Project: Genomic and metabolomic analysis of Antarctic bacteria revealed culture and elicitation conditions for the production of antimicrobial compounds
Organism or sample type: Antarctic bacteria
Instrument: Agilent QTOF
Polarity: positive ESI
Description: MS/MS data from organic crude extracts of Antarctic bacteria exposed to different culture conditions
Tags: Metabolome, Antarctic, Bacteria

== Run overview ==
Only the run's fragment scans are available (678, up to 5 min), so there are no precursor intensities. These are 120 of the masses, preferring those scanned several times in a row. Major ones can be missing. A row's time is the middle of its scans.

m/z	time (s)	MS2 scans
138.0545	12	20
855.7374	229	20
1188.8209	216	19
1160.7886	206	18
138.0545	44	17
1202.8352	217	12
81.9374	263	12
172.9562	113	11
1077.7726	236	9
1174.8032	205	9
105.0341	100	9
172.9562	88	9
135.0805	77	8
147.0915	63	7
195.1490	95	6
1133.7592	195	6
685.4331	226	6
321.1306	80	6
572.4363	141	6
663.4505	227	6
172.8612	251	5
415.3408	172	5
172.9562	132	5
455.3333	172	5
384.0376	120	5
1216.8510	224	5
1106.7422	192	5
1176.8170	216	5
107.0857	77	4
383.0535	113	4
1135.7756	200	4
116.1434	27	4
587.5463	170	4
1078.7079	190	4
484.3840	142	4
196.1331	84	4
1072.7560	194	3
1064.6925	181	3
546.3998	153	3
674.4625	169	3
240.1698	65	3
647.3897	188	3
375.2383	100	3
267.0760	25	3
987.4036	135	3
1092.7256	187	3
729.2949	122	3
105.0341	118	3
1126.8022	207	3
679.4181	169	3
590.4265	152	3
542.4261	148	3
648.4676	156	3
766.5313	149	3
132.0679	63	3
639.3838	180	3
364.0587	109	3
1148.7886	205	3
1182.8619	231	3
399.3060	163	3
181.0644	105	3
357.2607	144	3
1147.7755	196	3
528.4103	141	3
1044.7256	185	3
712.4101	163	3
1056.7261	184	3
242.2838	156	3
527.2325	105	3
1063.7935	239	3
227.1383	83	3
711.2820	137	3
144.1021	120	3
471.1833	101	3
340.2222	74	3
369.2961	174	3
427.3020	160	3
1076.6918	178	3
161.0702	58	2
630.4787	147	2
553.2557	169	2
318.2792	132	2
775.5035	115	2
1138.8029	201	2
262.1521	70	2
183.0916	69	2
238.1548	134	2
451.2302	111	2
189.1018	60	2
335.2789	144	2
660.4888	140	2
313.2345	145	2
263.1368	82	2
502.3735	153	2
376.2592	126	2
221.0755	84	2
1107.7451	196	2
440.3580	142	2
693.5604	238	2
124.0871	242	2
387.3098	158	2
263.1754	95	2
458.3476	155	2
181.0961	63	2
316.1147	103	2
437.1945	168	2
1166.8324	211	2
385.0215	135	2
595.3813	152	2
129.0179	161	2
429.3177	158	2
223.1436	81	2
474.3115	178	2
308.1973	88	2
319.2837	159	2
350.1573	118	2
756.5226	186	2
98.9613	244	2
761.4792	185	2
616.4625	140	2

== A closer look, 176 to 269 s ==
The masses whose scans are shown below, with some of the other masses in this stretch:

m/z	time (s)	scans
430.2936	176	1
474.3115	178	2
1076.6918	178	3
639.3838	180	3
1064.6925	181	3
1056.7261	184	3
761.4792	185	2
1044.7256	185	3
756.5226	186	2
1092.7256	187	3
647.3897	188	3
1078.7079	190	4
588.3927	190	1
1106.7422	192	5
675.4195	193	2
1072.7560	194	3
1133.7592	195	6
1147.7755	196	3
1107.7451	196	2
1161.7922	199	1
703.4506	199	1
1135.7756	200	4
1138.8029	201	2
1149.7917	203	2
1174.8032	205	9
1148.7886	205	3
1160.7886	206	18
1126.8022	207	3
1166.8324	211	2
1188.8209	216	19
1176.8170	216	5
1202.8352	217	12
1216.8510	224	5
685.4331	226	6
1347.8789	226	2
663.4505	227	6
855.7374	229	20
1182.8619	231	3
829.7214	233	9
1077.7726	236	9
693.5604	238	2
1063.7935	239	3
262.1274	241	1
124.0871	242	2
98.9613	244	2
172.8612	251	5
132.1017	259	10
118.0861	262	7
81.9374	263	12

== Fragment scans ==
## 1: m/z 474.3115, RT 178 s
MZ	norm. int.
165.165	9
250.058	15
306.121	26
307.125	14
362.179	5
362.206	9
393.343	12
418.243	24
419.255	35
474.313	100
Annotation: Tentative composition C28H45NO3P+. This scan alone may not settle the call.

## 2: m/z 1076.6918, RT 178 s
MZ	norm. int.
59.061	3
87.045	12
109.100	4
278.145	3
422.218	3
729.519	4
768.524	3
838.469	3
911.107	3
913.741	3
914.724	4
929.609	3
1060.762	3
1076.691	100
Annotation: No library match. No confident formula. By mass alone: 87.045 C4H7O2+, 59.061 C2H7N2+.

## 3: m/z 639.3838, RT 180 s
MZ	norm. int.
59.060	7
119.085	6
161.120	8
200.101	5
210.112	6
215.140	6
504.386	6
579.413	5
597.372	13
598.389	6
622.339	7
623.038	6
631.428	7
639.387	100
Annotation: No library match. No confident formula. Neutral losses: C2H2O to 597.372. By mass alone: 119.085 C9H11+, 59.060 C2H7N2+.

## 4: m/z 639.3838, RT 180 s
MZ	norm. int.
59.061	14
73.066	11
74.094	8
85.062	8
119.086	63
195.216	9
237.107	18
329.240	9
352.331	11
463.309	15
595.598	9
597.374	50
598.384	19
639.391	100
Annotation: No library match. No confident formula. Neutral losses: C2H2O to 597.374. By mass alone: 73.066 C4H9O+, 59.061 C2H7N2+.

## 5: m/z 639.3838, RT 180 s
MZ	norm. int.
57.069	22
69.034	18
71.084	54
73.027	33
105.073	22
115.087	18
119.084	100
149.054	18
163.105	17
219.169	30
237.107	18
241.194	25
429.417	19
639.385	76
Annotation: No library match. No confident formula. By mass alone: 115.087 C5H11N2O+, 73.027 C3H5O2+, 57.069 C4H9+.

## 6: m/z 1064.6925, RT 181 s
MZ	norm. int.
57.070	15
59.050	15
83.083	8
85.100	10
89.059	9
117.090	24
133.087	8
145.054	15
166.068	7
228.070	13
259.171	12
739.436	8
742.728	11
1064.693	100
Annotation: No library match. No confident formula. By mass alone: 89.059 C4H9O2+, 85.100 C6H13+, 59.050 C3H7O+, 57.070 C4H9+.

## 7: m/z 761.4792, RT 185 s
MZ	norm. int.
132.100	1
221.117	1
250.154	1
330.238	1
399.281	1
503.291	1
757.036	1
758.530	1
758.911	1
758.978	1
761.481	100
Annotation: Composition C41H70NaO11+; not identified further. This ion alone may not settle the call.

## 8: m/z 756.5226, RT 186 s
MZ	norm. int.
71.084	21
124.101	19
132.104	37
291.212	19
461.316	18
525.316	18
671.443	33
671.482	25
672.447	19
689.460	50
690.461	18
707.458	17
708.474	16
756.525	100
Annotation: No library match. No confident formula. By mass alone: 71.084 C5H11+.

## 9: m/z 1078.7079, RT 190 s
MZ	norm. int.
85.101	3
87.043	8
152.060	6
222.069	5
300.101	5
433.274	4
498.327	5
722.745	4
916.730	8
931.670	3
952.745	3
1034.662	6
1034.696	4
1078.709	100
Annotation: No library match. No confident formula. By mass alone: 87.043 C4H7O2+, 85.101 C6H13+.

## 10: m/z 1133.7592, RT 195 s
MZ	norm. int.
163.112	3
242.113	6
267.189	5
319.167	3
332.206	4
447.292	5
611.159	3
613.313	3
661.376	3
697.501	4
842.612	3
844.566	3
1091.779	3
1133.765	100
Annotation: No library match. No confident formula.

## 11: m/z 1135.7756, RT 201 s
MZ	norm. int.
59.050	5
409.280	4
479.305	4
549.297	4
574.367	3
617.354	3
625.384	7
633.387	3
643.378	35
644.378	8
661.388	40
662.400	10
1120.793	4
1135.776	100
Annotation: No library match. No confident formula. By mass alone: 59.050 C3H7O+.

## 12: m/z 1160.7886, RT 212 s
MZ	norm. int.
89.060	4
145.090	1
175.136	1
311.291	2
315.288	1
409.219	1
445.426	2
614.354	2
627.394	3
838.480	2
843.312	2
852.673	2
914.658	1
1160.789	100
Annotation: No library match. No confident formula. By mass alone: 89.060 C4H9O2+.

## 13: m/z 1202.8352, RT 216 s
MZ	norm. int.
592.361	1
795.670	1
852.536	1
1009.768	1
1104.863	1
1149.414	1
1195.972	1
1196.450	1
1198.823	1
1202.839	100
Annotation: Tentative composition C62H112N11O12+.

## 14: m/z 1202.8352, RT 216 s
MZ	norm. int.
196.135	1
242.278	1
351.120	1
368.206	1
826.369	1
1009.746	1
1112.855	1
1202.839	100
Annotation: Tentative composition C62H112N11O12+. Confidence 0.47.
Fragment ions:
m/z 1112.855 C60H110N11O8+ loss of C2H2O4
m/z 1202.839 C62H112N11O12+ (precursor)

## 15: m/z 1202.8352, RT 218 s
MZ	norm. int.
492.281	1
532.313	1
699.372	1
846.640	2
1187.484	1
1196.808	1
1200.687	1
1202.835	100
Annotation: Tentative composition C62H112N11O12+. Confidence 0.47.

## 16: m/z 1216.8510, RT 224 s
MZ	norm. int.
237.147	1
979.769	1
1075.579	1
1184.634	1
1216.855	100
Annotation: Tentative composition C63H114N11O12+.

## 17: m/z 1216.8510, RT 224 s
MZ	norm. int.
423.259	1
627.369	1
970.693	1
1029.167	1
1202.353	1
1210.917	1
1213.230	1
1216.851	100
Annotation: Tentative composition C63H114N11O12+.

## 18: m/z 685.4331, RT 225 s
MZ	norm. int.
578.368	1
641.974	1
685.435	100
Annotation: Composition C42H63NaO4P+; not identified further. This ion alone may not settle the call.

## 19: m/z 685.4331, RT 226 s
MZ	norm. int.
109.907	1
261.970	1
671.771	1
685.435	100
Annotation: Composition C42H63NaO4P+; not identified further. This ion alone may not settle the call.

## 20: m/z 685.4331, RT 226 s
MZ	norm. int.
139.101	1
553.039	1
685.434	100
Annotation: Tentative composition C42H63NaO4P+. This ion alone may not settle the call.

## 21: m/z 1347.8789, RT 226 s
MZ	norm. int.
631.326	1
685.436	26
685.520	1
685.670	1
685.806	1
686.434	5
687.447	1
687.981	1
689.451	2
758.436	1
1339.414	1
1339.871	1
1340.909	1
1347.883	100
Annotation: Composition C84H126NaO8P2+; not identified further. This ion alone may not settle the call.

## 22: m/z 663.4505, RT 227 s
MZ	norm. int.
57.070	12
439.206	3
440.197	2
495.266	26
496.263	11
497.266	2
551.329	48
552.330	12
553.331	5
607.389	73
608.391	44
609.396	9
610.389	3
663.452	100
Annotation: Putatively Tris(2,4-di-tert-butylphenyl)phosphate (C42H63O4P, [M+H]+): CC(C)(C)c1ccc(OP(=O)(Oc2ccc(C(C)(C)C)cc2C(C)(C)C)Oc2ccc(C(C)(C)C)cc2C(C)(C)C)c(C(C)(C)C)c1 Stereochemistry is not determined.
Fragment ions:
m/z 439.206 C26H32O4P+
m/z 495.266 C30H40O4P+
m/z 551.329 C34H48O4P+
m/z 607.389 C38H56O4P+ loss of C4H8
m/z 663.452 C42H64O4P+ (precursor)

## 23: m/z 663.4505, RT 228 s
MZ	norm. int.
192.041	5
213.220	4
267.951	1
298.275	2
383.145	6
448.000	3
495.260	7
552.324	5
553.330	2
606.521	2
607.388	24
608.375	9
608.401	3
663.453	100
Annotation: Composition C42H64O4P+; not identified further. Confidence 0.98.
Chance of each structure for C42H63O4P [M+H]+:
Tris(2,4-di-tert-butylphenyl)phosphate, CC(C)(C)c1ccc(OP(=O)(Oc2ccc(C(C)(C)C)cc2C(C)(C)C)Oc2ccc(C(C)(C)C)cc2C(C)(C)C)c(C(C)(C)C)c1 0.16
tris(3,5-dibutylphenyl) phosphate, CCCCc1cc(CCCC)cc(OP(=O)(Oc2cc(CCCC)cc(CCCC)c2)Oc2cc(CCCC)cc(CCCC)c2)c1 0.05
tris[3,5-di(butan-2-yl)phenyl] phosphate, CCC(C)c1cc(OP(=O)(Oc2cc(C(C)CC)cc(C(C)CC)c2)Oc2cc(C(C)CC)cc(C(C)CC)c2)cc(C(C)CC)c1 0.04
tris(3,5-ditert-butylphenyl) phosphate, CC(C)(C)c1cc(OP(=O)(Oc2cc(C(C)(C)C)cc(C(C)(C)C)c2)Oc2cc(C(C)(C)C)cc(C(C)(C)C)c2)cc(C(C)(C)C)c1 0.03
none of these 0.72
Fragment ions:
m/z 213.220 C14H29O+
m/z 495.260 C30H40O4P+
m/z 607.388 C38H56O4P+ loss of C4H8
m/z 663.453 C42H64O4P+ (precursor)

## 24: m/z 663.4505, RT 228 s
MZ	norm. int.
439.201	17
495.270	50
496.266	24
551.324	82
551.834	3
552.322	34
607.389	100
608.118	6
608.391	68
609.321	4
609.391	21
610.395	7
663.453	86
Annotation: Likely Tris(2,4-di-tert-butylphenyl)phosphate, CC(C)(C)c1ccc(OP(=O)(Oc2ccc(C(C)(C)C)cc2C(C)(C)C)Oc2ccc(C(C)(C)C)cc2C(C)(C)C)c(C(C)(C)C)c1 (C42H63O4P, [M+H]+). Confidence 0.88. Class: Organic phosphoric acids and derivatives.
Chance of each structure for C42H63O4P [M+H]+:
Tris(2,4-di-tert-butylphenyl)phosphate, CC(C)(C)c1ccc(OP(=O)(Oc2ccc(C(C)(C)C)cc2C(C)(C)C)Oc2ccc(C(C)(C)C)cc2C(C)(C)C)c(C(C)(C)C)c1 0.88
none of these 0.12
Fragment ions:
m/z 439.201 C26H32O4P+
m/z 551.324 C34H48O4P+
m/z 607.389 C38H56O4P+ loss of C4H8
m/z 663.453 C42H64O4P+ (precursor)

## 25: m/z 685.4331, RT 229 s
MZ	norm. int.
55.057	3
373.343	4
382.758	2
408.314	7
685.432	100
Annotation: Comes out with scan 22, and together they fit one molecule, C42H63O4P, as [M+H]+ there and [M+Na]+ here. The ion is then C42H63NaO4P+.

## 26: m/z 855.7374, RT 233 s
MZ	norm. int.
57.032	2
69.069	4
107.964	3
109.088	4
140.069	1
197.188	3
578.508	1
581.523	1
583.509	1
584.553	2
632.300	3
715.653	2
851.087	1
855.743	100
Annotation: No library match. No confident formula. By mass alone: 69.069 C5H9+, 57.032 C3H5O+.

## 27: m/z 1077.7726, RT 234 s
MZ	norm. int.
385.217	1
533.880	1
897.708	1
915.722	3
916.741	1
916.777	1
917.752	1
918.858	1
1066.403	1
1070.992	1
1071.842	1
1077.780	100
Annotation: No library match. No confident formula. Neutral losses: C6H10O5 to 915.722, C6H12O6 to 897.708.

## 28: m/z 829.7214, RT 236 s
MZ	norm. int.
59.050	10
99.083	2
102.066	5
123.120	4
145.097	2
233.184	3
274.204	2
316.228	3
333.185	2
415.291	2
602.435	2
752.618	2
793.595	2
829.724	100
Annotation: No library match. No confident formula. By mass alone: 59.050 C3H7O+.

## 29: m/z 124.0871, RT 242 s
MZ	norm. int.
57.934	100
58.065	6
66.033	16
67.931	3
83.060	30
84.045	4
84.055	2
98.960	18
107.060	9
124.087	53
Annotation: Tentative composition C6H10N3+. Some main peaks are unassigned, so the spectrum may be mixed.

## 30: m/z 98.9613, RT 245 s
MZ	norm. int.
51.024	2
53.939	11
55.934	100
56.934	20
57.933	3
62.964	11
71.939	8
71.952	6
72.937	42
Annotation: Likely inorganic or metal-containing ion. Confidence 0.80.

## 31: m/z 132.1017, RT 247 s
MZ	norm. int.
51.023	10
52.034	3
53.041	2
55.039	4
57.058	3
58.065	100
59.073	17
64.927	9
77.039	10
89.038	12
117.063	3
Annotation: Likely formula C6H13NO2 ([M+H]+, ion C6H14NO2+). Confidence 0.72.
Chance of each structure:
Alanine betaine, CC(C(=O)[O-])[N+](C)(C)C as [M+H]+ 0.16
(2-methoxy-2-oxoethyl)-trimethylazanium, COC(=O)C[N+](C)(C)C as [M]+ 0.07
Beta-alanine betaine, C[N+](C)(C)CCC(=O)[O-] as [M+H]+ 0.04
(3-hydroxy-2-oxopropyl)-trimethylazanium, C[N+](C)(C)CC(=O)CO as [M]+ 0.04
none of these 0.69
Fragment ions:
m/z 51.023 C4H3+
m/z 58.065 C3H8N+ loss of C3H6O2

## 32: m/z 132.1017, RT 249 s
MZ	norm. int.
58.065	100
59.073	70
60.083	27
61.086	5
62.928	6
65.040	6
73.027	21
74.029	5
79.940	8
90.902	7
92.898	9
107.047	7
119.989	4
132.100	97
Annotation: [M+H]+ of C6H13NO2; probably Beta-alanine betaine, C[N+](C)(C)CCC(=O)[O-] or a near isomer. This scan alone may not settle the call. Confidence 0.72.
Fragment ions:
m/z 58.065 C3H8N+ dimethyliminium
m/z 65.040 C5H5+
m/z 73.027 C3H5O2+ loss of C3H9N
m/z 132.100 C6H14NO2+ (precursor)

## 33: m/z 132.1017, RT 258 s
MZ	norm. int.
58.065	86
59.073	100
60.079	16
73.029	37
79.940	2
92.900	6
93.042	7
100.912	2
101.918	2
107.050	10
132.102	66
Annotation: Composition C6H14NO2+; not identified further. Confidence 1.00.
Chance of each structure for C6H13NO2 [M+H]+:
Beta-alanine betaine, C[N+](C)(C)CCC(=O)[O-] 0.52
none of these 0.48
Fragment ions:
m/z 58.065 C3H8N+ loss of C3H6O2
m/z 73.029 C3H5O2+ loss of C3H9N
m/z 132.102 C6H14NO2+ (precursor)

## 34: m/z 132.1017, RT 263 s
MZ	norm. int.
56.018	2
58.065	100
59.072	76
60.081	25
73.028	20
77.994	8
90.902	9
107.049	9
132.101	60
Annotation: Composition C6H14NO2+; not identified further. Confidence 1.00. Class: Organonitrogen compounds.
Chance of each structure for C6H13NO2 [M+H]+:
Beta-alanine betaine, C[N+](C)(C)CCC(=O)[O-] 0.52
none of these 0.48
Fragment ions:
m/z 58.065 C3H8N+ loss of C3H6O2
m/z 60.081 C3H10N+ loss of C3H4O2
m/z 73.028 C3H5O2+ loss of C3H9N
m/z 132.101 C6H14NO2+ (precursor)

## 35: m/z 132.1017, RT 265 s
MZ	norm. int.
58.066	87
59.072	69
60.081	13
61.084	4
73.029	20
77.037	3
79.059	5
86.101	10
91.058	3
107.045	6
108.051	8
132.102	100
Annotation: Composition C6H14NO2+; not identified further. Confidence 1.00.
Chance of each structure for C6H13NO2 [M+H]+:
Beta-alanine betaine, C[N+](C)(C)CCC(=O)[O-] 0.52
none of these 0.48
Fragment ions:
m/z 58.066 C3H8N+ loss of C3H6O2
m/z 60.081 C3H10N+ loss of C3H4O2
m/z 73.029 C3H5O2+ loss of C3H9N
m/z 132.102 C6H14NO2+ (precursor)

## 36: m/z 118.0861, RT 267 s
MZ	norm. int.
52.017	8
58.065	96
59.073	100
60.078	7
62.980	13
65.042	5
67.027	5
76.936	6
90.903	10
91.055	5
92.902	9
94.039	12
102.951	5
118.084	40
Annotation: Composition C5H12NO2+; not identified further. Confidence 0.99.
Fragment ions:
m/z 52.017 C3H2N+
m/z 58.065 C3H8N+ loss of C2H4O2
m/z 118.084 C5H12NO2+ (precursor)

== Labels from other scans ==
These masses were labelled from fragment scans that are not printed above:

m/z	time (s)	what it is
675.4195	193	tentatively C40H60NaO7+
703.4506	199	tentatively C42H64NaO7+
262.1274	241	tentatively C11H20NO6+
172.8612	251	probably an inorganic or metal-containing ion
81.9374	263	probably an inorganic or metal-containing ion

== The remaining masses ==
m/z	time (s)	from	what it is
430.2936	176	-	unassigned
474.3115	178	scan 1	tentatively C28H45NO3P+
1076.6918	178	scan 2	unassigned
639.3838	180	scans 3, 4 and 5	unassigned
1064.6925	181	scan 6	unassigned
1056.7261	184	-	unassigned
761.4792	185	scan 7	probably C41H70NaO11+
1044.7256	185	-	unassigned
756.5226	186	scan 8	unassigned
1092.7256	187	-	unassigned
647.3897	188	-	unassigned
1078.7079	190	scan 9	unassigned
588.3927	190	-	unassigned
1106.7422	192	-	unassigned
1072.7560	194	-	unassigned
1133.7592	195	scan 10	unassigned
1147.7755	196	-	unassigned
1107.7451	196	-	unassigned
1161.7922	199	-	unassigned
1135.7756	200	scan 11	unassigned
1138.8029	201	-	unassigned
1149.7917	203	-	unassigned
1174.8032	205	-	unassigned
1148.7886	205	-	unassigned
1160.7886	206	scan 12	unassigned
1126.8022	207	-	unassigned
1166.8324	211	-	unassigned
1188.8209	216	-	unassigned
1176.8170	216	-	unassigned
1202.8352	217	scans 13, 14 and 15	tentatively C62H112N11O12+
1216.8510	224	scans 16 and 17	tentatively C63H114N11O12+
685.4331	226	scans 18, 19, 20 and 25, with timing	probably [M+Na]+ of the molecule that gives 663.4505 (putatively Tris(2,4-di-tert-butylphenyl)phosphate), usually a lab contaminant
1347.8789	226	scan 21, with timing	probably [2M+Na]+ of the molecule that gives 663.4505 (putatively Tris(2,4-di-tert-butylphenyl)phosphate), usually a lab contaminant
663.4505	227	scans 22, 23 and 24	putatively Tris(2,4-di-tert-butylphenyl)phosphate, C42H63O4P [M+H]+, usually a lab contaminant
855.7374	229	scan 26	unassigned
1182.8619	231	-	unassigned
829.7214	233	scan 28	unassigned
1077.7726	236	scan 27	unassigned
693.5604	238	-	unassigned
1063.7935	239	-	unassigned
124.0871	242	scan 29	tentatively C6H10N3+ (the spectrum may be mixed)
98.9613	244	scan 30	probably an inorganic or metal-containing ion
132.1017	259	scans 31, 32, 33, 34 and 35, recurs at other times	likely Beta-alanine betaine or an isomer, C6H13NO2 [M+H]+ (perhaps background, or a peak's tail)
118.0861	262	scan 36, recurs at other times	C5H12NO2+ (perhaps background, or a peak's tail)

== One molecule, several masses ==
- At 227 s, 3 masses probably come from one molecule, putatively Tris(2,4-di-tert-butylphenyl)phosphate (C42H63O4P), usually a lab contaminant: 663.4505 [M+H]+, 685.4331 [M+Na]+ and 1347.8789 [2M+Na]+.